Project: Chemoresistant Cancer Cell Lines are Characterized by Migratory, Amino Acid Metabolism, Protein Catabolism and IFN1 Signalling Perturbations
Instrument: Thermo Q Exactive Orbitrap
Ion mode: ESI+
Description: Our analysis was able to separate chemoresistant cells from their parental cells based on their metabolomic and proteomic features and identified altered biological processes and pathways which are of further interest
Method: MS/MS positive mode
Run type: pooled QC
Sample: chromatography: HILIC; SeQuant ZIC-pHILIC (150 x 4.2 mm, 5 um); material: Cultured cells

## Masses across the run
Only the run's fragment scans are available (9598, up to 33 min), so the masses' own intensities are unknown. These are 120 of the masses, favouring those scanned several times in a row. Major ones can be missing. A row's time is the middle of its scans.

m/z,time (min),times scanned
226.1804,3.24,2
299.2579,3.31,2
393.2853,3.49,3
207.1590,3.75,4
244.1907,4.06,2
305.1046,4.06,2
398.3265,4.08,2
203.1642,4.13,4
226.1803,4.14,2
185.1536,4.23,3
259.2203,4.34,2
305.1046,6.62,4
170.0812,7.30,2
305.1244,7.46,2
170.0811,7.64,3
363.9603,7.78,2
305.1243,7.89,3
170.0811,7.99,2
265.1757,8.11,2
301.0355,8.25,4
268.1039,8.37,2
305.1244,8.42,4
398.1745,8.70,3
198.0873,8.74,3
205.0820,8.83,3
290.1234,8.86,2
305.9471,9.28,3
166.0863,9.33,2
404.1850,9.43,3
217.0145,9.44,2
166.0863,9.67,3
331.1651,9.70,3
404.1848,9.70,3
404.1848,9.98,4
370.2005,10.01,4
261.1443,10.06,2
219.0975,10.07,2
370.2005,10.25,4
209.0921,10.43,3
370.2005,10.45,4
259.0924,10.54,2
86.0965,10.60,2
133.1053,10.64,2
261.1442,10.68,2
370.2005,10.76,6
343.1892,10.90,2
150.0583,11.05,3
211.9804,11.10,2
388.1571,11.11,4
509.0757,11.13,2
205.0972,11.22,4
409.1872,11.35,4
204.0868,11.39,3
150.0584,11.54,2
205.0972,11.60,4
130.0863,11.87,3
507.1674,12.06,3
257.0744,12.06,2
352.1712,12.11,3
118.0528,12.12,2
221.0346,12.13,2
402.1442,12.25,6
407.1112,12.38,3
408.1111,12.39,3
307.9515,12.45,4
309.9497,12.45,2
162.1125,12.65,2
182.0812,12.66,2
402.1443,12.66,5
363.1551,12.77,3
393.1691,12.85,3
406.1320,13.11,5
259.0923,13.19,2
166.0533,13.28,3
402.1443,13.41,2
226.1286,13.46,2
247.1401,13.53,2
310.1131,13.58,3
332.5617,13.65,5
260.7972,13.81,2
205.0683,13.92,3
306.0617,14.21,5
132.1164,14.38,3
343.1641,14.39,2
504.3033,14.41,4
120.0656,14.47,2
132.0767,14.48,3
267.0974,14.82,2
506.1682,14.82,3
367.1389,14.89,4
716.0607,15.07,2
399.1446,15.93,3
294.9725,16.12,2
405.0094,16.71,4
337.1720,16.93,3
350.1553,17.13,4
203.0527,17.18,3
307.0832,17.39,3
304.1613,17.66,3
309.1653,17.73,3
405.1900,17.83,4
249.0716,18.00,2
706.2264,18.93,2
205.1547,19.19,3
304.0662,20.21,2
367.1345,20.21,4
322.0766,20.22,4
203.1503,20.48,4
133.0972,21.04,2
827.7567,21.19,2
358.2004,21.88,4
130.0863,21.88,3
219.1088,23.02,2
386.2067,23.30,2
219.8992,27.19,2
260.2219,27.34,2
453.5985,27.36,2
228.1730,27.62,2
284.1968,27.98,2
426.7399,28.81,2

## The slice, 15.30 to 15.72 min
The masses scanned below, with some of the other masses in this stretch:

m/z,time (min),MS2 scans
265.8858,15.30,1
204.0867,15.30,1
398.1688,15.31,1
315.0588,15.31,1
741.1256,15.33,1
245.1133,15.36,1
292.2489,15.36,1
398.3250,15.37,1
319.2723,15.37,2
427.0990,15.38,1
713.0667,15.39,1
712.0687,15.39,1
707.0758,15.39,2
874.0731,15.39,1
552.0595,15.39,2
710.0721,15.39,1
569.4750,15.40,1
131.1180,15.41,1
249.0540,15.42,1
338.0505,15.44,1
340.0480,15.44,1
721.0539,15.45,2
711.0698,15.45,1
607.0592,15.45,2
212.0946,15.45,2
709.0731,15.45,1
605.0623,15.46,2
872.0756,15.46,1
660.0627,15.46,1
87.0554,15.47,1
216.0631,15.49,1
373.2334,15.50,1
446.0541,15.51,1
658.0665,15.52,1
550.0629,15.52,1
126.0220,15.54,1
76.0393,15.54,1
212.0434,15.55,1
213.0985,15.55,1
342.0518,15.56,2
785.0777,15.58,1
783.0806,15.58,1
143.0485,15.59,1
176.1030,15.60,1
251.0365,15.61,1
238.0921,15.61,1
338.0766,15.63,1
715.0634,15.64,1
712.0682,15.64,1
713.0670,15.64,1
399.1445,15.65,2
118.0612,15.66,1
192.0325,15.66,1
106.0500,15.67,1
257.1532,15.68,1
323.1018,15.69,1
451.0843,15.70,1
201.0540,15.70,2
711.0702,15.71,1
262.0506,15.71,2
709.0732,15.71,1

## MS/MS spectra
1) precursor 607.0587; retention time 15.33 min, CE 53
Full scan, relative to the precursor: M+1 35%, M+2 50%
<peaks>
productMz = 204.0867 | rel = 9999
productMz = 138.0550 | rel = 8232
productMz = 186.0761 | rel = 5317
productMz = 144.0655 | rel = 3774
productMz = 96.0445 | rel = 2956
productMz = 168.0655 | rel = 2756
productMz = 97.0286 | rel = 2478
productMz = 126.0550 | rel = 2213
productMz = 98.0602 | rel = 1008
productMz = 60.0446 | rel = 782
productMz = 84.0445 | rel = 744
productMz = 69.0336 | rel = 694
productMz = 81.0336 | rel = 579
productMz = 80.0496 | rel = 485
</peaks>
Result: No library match. Formula candidates: C26H15N4O14+ 0.15. Low-mass fragments fit 168.0655 C8H10NO3+, 144.0655 C6H10NO3+, 138.0550 C7H8NO2+, 97.0286 C5H5O2+, 96.0445 C5H6NO+.

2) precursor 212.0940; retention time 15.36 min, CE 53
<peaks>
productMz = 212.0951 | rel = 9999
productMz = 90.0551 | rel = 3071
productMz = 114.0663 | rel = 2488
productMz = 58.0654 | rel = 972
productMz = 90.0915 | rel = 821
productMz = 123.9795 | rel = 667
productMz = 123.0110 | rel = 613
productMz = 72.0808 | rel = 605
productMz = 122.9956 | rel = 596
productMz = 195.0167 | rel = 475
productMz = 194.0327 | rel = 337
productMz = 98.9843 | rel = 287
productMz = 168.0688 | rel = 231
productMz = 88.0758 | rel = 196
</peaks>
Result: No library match. No formula scored well. Low-mass fragments fit 90.0915 C4H12NO+, 90.0551 C3H8NO2+, 88.0758 C4H10NO+, 72.0808 C4H10N+, 58.0654 C3H8N+. The spectrum may be mixed.

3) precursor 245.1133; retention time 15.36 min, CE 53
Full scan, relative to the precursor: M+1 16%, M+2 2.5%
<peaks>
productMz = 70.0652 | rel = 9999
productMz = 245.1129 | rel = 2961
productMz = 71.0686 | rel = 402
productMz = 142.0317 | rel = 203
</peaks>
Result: [M+H]+ of C10H16N2O5; a weak lead is Prolylglutamic acid, O=C(O)CCC(NC(=O)C1CCCN1)C(=O)O or something close to it. (p = 0.51) Likely class: Carboxylic acids and derivatives.

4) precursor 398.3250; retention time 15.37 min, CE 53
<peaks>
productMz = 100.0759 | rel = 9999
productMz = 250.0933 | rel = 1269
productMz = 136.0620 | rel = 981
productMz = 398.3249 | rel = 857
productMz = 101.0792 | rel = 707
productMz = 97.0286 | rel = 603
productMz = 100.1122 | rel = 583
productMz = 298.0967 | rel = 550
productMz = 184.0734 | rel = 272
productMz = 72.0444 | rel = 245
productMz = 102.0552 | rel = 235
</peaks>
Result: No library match. No formula scored well. Low-mass fragments fit 136.0620 C5H6N5+, 100.1122 C6H14N+, 100.0759 C5H10NO+, 97.0286 C5H5O2+. The spectrum may be mixed.

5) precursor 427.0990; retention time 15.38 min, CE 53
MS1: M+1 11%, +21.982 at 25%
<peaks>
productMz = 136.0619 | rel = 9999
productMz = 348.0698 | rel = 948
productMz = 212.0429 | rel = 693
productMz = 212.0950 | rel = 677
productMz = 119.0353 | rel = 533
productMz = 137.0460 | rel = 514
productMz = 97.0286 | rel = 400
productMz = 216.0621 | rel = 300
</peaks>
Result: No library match. No formula scored well. Low-mass fragments fit 137.0460 C5H5N4O+, 136.0619 C5H6N5+, 119.0353 C5H3N4+. Often a marker: 136.0619 (protonated adenine); isomers are possible.

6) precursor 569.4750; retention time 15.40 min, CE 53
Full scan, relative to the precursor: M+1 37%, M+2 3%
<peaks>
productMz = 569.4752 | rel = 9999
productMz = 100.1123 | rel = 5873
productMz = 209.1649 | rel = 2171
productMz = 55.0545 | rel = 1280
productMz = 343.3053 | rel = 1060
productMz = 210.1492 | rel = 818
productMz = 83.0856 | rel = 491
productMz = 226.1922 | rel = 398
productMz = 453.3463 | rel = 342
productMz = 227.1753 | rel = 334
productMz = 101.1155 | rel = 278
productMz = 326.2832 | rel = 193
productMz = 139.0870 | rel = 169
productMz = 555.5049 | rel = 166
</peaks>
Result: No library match. No formula scored well. Low-mass fragments fit 100.1123 C6H14N+, 83.0856 C6H11+, 55.0545 C4H7+.

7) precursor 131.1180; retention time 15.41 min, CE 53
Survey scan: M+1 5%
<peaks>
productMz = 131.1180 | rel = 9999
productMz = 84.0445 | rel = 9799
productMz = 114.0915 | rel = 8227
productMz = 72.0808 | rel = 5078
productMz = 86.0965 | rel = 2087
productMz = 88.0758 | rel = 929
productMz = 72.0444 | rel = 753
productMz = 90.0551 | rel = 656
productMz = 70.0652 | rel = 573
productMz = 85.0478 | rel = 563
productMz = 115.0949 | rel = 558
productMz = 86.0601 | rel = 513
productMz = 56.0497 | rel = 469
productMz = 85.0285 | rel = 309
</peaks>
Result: Assigned product ions: 114.0915 C6H12NO+, 72.0808 C4H10N+. [M+H]+ of C6H14N2O; best candidate, uncertain: N-acetylputrescine, CC(=O)NCCCCN. (p = 0.61).
Chance of each structure for C6H14N2O [M+H]+: N-acetylputrescine, CC(=O)NCCCCN (0.61); not listed (0.39)

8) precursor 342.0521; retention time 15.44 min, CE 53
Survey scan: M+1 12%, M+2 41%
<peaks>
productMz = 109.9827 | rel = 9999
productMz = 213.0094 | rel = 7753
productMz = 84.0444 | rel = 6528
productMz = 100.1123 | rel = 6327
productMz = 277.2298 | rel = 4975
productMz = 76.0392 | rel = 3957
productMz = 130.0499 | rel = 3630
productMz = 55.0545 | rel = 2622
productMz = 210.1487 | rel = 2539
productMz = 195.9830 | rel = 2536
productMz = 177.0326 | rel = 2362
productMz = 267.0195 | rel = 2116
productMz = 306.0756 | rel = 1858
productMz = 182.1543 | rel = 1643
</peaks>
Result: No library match. Formula candidates: C10H17ClN3O6S+ 0.52. If right, neutral C10H16ClN3O6S, [M+H]+. Assuming C10H17ClN3O6S+: assigned ions: 213.0094 C5H10ClN2O3S+, 130.0499 C5H8NO3+, 109.9827 C2H5ClNS+, 100.1123 C6H14N+, 84.0444 C4H6NO+, 76.0392 C2H6NO2+. Neutral losses: HCl to 306.0756, C2H5NO2 to 267.0195, C5H7NO3 to 213.0094.

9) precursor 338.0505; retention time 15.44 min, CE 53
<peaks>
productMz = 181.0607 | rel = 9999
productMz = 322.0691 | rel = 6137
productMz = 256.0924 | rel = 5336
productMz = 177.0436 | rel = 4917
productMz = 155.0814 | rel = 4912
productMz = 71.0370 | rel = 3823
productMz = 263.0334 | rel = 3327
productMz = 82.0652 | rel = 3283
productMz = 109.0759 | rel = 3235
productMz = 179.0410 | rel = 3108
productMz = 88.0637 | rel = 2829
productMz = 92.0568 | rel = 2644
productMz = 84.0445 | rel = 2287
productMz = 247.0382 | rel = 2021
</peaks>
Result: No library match. No formula scored well. Low-mass fragments fit 109.0759 C6H9N2+, 84.0445 C4H6NO+, 82.0652 C5H8N+. Often a marker: 84.0445 (glutamate or glutamine fragment); isomers are possible.

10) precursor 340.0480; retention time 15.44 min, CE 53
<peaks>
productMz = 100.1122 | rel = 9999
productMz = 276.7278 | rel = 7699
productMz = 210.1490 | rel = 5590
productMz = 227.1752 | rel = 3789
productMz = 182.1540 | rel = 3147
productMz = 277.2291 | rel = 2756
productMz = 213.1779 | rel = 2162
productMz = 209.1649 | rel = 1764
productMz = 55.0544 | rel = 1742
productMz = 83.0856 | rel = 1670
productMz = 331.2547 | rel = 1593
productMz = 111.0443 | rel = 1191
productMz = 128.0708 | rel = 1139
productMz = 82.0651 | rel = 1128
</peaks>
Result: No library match. No formula scored well. Low-mass fragments fit 128.0708 C6H10NO2+, 111.0443 C6H7O2+, 100.1122 C6H14N+, 83.0856 C6H11+, 55.0544 C4H7+. The spectrum may be mixed.

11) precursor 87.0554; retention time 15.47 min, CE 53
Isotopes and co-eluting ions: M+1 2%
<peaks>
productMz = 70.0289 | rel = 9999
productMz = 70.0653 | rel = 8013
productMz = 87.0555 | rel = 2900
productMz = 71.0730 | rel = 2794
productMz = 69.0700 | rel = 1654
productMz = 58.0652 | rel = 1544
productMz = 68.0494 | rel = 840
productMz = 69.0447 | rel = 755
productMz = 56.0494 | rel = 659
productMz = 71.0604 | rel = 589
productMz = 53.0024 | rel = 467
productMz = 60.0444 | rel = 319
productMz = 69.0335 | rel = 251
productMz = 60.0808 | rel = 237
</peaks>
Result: Fragments: 70.0289 C3H4NO+, 69.0447 C3H5N2+. C3H7N2O+; most likely C3H6N2O as [M+H]+. No structure assigned.

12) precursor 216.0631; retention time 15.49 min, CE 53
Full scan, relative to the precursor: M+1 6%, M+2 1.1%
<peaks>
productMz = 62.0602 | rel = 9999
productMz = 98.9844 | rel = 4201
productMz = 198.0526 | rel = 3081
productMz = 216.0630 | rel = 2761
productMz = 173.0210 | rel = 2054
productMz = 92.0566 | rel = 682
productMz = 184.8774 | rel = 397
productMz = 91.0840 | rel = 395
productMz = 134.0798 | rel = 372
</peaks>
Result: Fragment formulas: 198.0526 C5H13NO5P+, 173.0210 C3H10O6P+, 98.9844 H4O4P+, 62.0602 C2H8NO+. Likely glycerol-3-phosphoethanolamine, NCCOP(=O)(O)OCC(O)CO (C5H14NO6P, [M+H]+). (p = 0.87). Likely class: Glycerophospholipids.
Chance of each structure for C5H14NO6P [M+H]+: glycerol-3-phosphoethanolamine, NCCOP(=O)(O)OCC(O)CO (0.87); not listed (0.13)

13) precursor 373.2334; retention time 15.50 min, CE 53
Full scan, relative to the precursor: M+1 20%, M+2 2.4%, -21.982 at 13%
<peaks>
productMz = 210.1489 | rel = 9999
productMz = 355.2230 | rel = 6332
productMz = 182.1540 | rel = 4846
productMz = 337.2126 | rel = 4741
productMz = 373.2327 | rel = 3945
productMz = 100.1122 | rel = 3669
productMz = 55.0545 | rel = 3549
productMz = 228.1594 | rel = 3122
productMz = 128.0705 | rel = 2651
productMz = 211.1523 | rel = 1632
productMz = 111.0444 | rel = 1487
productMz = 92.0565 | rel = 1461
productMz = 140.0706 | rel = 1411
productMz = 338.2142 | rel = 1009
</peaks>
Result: Assigned product ions: 355.2230 C18H31N2O5+, 210.1489 C12H20NO2+, 182.1540 C11H20NO+. Likely O=C(O)CCCCC(=O)NCCCCCCNC(=O)CCCCC(=O)O (C18H32N2O6, [M+H]+). (p = 0.76).
Chance of each structure for C18H32N2O6 [M+H]+: O=C(O)CCCCC(=O)NCCCCCCNC(=O)CCCCC(=O)O (0.76); not listed (0.24)

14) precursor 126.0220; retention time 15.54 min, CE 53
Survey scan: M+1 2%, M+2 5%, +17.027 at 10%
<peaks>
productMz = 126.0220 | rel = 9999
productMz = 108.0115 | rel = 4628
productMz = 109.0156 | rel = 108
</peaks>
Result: Likely Taurine, NCCS(=O)(=O)O (C2H7NO3S, [M+H]+). (p = 0.79). Likely class: Organic sulfonic acids and derivatives.
Chance of each structure for C2H7NO3S [M+H]+: Taurine, NCCS(=O)(=O)O (0.79); not listed (0.21)

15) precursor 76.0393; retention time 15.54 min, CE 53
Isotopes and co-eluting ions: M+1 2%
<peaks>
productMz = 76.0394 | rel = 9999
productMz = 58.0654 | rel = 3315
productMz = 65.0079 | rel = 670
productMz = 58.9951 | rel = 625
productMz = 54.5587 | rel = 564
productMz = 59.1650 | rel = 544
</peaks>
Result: The ion is C2H6NO2+.

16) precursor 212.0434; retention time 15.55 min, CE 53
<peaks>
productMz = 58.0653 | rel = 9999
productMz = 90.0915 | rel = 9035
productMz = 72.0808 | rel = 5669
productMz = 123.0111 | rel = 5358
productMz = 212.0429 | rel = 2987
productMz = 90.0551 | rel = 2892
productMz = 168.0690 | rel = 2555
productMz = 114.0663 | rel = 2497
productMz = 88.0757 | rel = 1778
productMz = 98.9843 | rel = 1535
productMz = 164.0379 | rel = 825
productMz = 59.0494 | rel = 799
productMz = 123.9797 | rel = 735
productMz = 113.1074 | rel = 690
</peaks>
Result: Assigned product ions: 114.0663 C4H8N3O+, 98.9843 H4O4P+, 90.0551 C3H8NO2+, 88.0757 C4H10NO+, 72.0808 C4H10N+, 58.0653 C3H8N+. Likely Phosphocreatine, CN(CC(=O)O)C(=N)NP(=O)(O)O or a close isomer (C4H10N3O5P, [M+H]+). (p = 0.73) Likely class: Carboxylic acids and derivatives. The spectrum may be mixed.
Chance of each structure for C4H10N3O5P [M+H]+: Phosphocreatine, CN(CC(=O)O)C(=N)NP(=O)(O)O (0.42); not listed (0.58)

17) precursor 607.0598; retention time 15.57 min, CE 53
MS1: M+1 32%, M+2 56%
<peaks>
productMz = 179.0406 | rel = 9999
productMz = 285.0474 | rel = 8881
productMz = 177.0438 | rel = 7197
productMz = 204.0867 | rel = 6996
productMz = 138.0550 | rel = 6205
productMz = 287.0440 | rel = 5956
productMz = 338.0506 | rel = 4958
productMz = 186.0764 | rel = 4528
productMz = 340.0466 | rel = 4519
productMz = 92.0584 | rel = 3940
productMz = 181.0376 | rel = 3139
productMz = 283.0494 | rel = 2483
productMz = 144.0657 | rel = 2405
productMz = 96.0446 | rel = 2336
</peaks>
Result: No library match. No formula scored well. Low-mass fragments fit 144.0657 C6H10NO3+, 138.0550 C7H8NO2+, 96.0446 C5H6NO+.

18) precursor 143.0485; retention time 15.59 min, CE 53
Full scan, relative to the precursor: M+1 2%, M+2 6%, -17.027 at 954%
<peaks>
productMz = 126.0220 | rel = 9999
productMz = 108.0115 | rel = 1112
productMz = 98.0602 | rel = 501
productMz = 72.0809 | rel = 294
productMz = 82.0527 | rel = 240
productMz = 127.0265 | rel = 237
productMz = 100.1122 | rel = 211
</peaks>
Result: Elutes with scan 14, and the two masses fit one molecule, C2H7NO3S, as [M+H]+ there and [M+NH4]+ here. Peaks explained: 126.0220 C2H8NO3S+, 108.0115 C2H6NO2S+. Likely Taurine, NCCS(=O)(=O)O (C2H7NO3S, [M+NH4]+). (p = 0.75).
Chance of each structure for C2H7NO3S [M+NH4]+: Taurine, NCCS(=O)(=O)O (0.75); not listed (0.25)

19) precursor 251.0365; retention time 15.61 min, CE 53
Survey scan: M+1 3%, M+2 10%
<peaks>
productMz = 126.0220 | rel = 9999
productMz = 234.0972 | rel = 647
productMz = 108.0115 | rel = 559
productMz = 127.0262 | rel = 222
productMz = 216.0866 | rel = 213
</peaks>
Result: Elutes with scan 14, and the two masses fit one molecule, C2H7NO3S, as [M+H]+ there and [2M+H]+ here. So this ion is probably C4H15N2O6S2+.

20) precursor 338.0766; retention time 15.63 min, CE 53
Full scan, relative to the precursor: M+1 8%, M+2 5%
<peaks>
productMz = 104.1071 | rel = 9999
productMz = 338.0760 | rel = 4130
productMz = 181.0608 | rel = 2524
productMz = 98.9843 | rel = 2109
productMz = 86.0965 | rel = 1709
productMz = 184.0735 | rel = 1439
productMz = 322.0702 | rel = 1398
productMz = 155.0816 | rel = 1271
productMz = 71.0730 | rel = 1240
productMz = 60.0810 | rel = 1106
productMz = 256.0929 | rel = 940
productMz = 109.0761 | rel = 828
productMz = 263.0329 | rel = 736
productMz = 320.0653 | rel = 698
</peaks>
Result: Assigned product ions: 104.1071 C5H14NO+, 98.9843 H4O4P+. C8H22NO9P2+; most likely C8H21NO9P2 as [M+H]+. No structure assigned. (p = 0.80). Likely class: Glycerophospholipids.
Chance of each structure: C[N+](C)(C)CCOP(=O)(O)OP(=O)(O)OCC(O)CO as [M]+ (0.12); C[N+](C)(C)CCOP(=O)([O-])OCC(O)COP(=O)(O)O as [M+H]+ (in silico) (0.12); C[N+](C)(C)CCOP(=O)([O-])OC(CO)COP(=O)(O)O as [M+H]+ (in silico) (0.03); not listed (0.73)

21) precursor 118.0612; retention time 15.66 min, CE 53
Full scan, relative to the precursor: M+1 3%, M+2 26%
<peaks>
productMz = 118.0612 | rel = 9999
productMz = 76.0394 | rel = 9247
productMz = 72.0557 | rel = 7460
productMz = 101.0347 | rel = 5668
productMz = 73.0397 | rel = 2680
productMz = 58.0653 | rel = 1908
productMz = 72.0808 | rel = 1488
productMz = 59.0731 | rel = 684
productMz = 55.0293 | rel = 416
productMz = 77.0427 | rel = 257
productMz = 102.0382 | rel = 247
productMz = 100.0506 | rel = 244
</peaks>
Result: Fragment formulas: 101.0347 C3H5N2O2+, 76.0394 C2H6NO2+, 73.0397 C2H5N2O+. C3H8N3O2+; most likely C3H7N3O2 as [M+H]+. No structure assigned. (p = 1.00) Likely class: Carboxylic acids and derivatives.

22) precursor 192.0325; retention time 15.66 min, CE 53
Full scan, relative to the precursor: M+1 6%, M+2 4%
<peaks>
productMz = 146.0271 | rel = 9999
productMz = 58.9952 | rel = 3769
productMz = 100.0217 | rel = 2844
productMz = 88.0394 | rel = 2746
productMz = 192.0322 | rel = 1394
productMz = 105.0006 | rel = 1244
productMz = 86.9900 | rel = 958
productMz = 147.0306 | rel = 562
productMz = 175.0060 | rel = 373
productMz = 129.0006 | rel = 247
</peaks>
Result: Fragments: 146.0271 C5H8NO2S+, 100.0217 C4H6NS+, 88.0394 C3H6NO2+, 58.9952 C2H3S+. [M+H]+ of C6H9NO4S; best candidate, uncertain: 2-methyl-1,3-thiazolidine-2,4-dicarboxylic acid, CC1(C(=O)O)NC(C(=O)O)CS1. (p = 0.61). Likely class: Carboxylic acids and derivatives.
Chance of each structure for C6H9NO4S [M+H]+: 2-methyl-1,3-thiazolidine-2,4-dicarboxylic acid, CC1(C(=O)O)NC(C(=O)O)CS1 (0.61); 2-(carboxymethyl)-1,3-thiazolidine-4-carboxylic acid, O=C(O)CC1NC(C(=O)O)CS1 (0.06); thiomorpholine-3,5-dicarboxylic acid, O=C(O)C1CSCC(C(=O)O)N1 (0.06); thiomorpholine-2,5-dicarboxylic acid, O=C(O)C1CSC(C(=O)O)CN1 (0.05); 2-methyl-1,3-thiazolidine-2,5-dicarboxylic acid, CC1(C(=O)O)NCC(C(=O)O)S1 (0.04); not listed (0.18)

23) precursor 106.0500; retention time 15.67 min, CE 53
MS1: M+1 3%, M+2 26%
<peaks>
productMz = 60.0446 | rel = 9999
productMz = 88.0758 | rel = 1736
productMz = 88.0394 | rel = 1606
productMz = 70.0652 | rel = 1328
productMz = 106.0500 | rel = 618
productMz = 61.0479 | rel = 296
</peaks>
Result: Likely SERINE, NC(CO)C(=O)O (C3H7NO3, [M+H]+). (p = 0.85). Likely class: Carboxylic acids and derivatives.
Chance of each structure for C3H7NO3 [M+H]+: SERINE, NC(CO)C(=O)O (0.85); not listed (0.15)

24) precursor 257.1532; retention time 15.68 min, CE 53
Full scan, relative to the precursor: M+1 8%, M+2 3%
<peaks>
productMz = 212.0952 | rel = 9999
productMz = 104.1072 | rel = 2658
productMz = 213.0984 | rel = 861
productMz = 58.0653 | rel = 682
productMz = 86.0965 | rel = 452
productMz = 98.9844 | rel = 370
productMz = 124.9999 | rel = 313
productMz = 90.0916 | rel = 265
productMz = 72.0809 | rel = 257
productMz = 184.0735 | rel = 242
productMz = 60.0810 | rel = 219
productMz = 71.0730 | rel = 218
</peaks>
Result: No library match. No formula scored well. Neutral losses: C2H7N to 212.0952. Low-mass fragments fit 104.1072 C5H14NO+, 58.0653 C3H8N+. Often a marker: 104.1072 (choline); isomers are possible.

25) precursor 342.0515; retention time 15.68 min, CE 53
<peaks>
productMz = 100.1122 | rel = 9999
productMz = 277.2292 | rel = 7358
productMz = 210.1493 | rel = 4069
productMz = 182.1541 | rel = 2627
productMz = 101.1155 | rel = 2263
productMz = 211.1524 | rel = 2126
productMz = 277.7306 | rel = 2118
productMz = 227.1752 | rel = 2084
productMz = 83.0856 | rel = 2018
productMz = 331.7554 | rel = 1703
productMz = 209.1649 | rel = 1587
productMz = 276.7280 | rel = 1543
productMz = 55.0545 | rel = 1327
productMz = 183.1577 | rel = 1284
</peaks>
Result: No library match. No formula scored well. Low-mass fragments fit 100.1122 C6H14N+, 83.0856 C6H11+, 55.0545 C4H7+. The spectrum may be mixed.

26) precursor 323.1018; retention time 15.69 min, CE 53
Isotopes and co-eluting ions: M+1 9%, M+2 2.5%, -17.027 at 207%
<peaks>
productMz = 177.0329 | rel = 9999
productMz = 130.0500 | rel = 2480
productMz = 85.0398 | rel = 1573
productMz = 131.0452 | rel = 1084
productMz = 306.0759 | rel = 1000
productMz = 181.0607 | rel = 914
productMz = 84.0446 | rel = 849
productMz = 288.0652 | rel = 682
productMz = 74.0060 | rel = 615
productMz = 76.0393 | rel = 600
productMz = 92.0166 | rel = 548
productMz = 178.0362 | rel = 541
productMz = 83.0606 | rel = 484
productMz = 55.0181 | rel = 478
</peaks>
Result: Assigned product ions: 177.0329 C5H9N2O3S+, 131.0452 C4H7N2O3+, 130.0500 C5H8NO3+, 85.0398 C3H5N2O+. The ion is C10H19N4O6S+. (p = 0.95) Likely class: Carboxylic acids and derivatives.

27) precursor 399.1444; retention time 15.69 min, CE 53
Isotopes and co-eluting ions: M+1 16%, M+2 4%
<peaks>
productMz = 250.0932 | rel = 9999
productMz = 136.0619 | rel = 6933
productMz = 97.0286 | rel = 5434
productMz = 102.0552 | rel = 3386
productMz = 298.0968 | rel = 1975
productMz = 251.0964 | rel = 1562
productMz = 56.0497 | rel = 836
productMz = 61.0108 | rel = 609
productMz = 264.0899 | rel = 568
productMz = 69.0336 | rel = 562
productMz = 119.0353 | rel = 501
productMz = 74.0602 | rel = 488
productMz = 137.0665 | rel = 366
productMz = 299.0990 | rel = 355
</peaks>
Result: Characteristic ions: 136.0619 protonated adenine. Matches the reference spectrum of S-adenosyl-L-methionine. Formula C15H23N6O5S, ion [M]+, structure OC(=O)C(N)CC[S+](C)CC1OC(n2cnc3c(N)ncnc32)C(O)C1O. Belongs to Nucleosides, nucleotides, and analogues > 5-deoxyribonucleosides.

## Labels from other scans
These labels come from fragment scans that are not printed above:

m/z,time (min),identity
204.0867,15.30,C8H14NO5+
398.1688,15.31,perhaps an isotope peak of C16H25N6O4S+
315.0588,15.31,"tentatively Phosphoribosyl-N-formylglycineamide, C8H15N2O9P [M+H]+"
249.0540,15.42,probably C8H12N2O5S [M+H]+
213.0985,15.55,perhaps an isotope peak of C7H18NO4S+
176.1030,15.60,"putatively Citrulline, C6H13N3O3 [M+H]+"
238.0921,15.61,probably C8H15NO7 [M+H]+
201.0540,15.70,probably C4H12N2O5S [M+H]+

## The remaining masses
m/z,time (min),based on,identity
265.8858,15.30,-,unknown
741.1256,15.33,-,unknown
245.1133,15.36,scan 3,"tentatively Prolylglutamic acid or an isomer, C10H16N2O5 [M+H]+"
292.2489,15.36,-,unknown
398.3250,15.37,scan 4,unknown
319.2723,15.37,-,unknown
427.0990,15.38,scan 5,unknown
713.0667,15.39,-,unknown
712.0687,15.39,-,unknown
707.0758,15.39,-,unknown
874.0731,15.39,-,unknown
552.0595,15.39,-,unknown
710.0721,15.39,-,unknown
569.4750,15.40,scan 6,unknown
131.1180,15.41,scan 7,"tentatively N-acetylputrescine, C6H14N2O [M+H]+"
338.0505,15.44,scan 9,unknown
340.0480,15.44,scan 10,unknown
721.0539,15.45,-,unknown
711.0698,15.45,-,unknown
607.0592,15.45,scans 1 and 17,unknown
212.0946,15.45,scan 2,unknown
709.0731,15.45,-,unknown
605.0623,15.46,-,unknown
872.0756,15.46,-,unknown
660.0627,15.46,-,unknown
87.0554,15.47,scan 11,probably C3H6N2O [M+H]+
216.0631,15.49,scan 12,"likely glycerol-3-phosphoethanolamine, C5H14NO6P [M+H]+"
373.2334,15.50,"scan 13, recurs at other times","likely O=C(O)CCCCC(=O)NCCCCCCNC(=O)CCCCC(=O)O, C18H32N2O6 [M+H]+, usually a lab contaminant (perhaps background, or a peak's tail)"
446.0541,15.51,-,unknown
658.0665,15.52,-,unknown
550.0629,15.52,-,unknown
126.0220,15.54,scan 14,"likely Taurine, C2H7NO3S [M+H]+"
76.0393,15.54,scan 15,probably C2H6NO2+
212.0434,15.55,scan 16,"likely Phosphocreatine or an isomer, C4H10N3O5P [M+H]+ (the spectrum may be mixed)"
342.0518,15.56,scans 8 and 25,unknown
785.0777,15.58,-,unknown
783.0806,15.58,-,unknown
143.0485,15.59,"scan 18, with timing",probably [M+NH4]+ of the molecule that gives 126.0220 (likely Taurine)
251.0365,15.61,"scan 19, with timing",probably [2M+H]+ of the molecule that gives 126.0220 (likely Taurine)
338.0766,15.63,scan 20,probably C8H21NO9P2 [M+H]+
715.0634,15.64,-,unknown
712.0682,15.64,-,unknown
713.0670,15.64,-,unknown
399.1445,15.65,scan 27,"putatively S-adenosyl-L-methionine, C15H23N6O5S [M]+"
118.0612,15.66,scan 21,probably C3H7N3O2 [M+H]+
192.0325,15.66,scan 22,"tentatively 2-methyl-1,3-thiazolidine-2,4-dicarboxylic acid, C6H9NO4S [M+H]+"
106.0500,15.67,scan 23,"likely SERINE, C3H7NO3 [M+H]+"
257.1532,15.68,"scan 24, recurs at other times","unknown (perhaps background, or a peak's tail)"
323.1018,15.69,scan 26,C10H19N4O6S+
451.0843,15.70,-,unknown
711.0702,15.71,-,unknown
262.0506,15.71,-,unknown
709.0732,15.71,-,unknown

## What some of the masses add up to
- At 15.54 min, 3 masses probably come from one molecule, likely Taurine (C2H7NO3S): 126.0220 [M+H]+, 143.0485 [M+NH4]+ and 251.0365 [2M+H]+.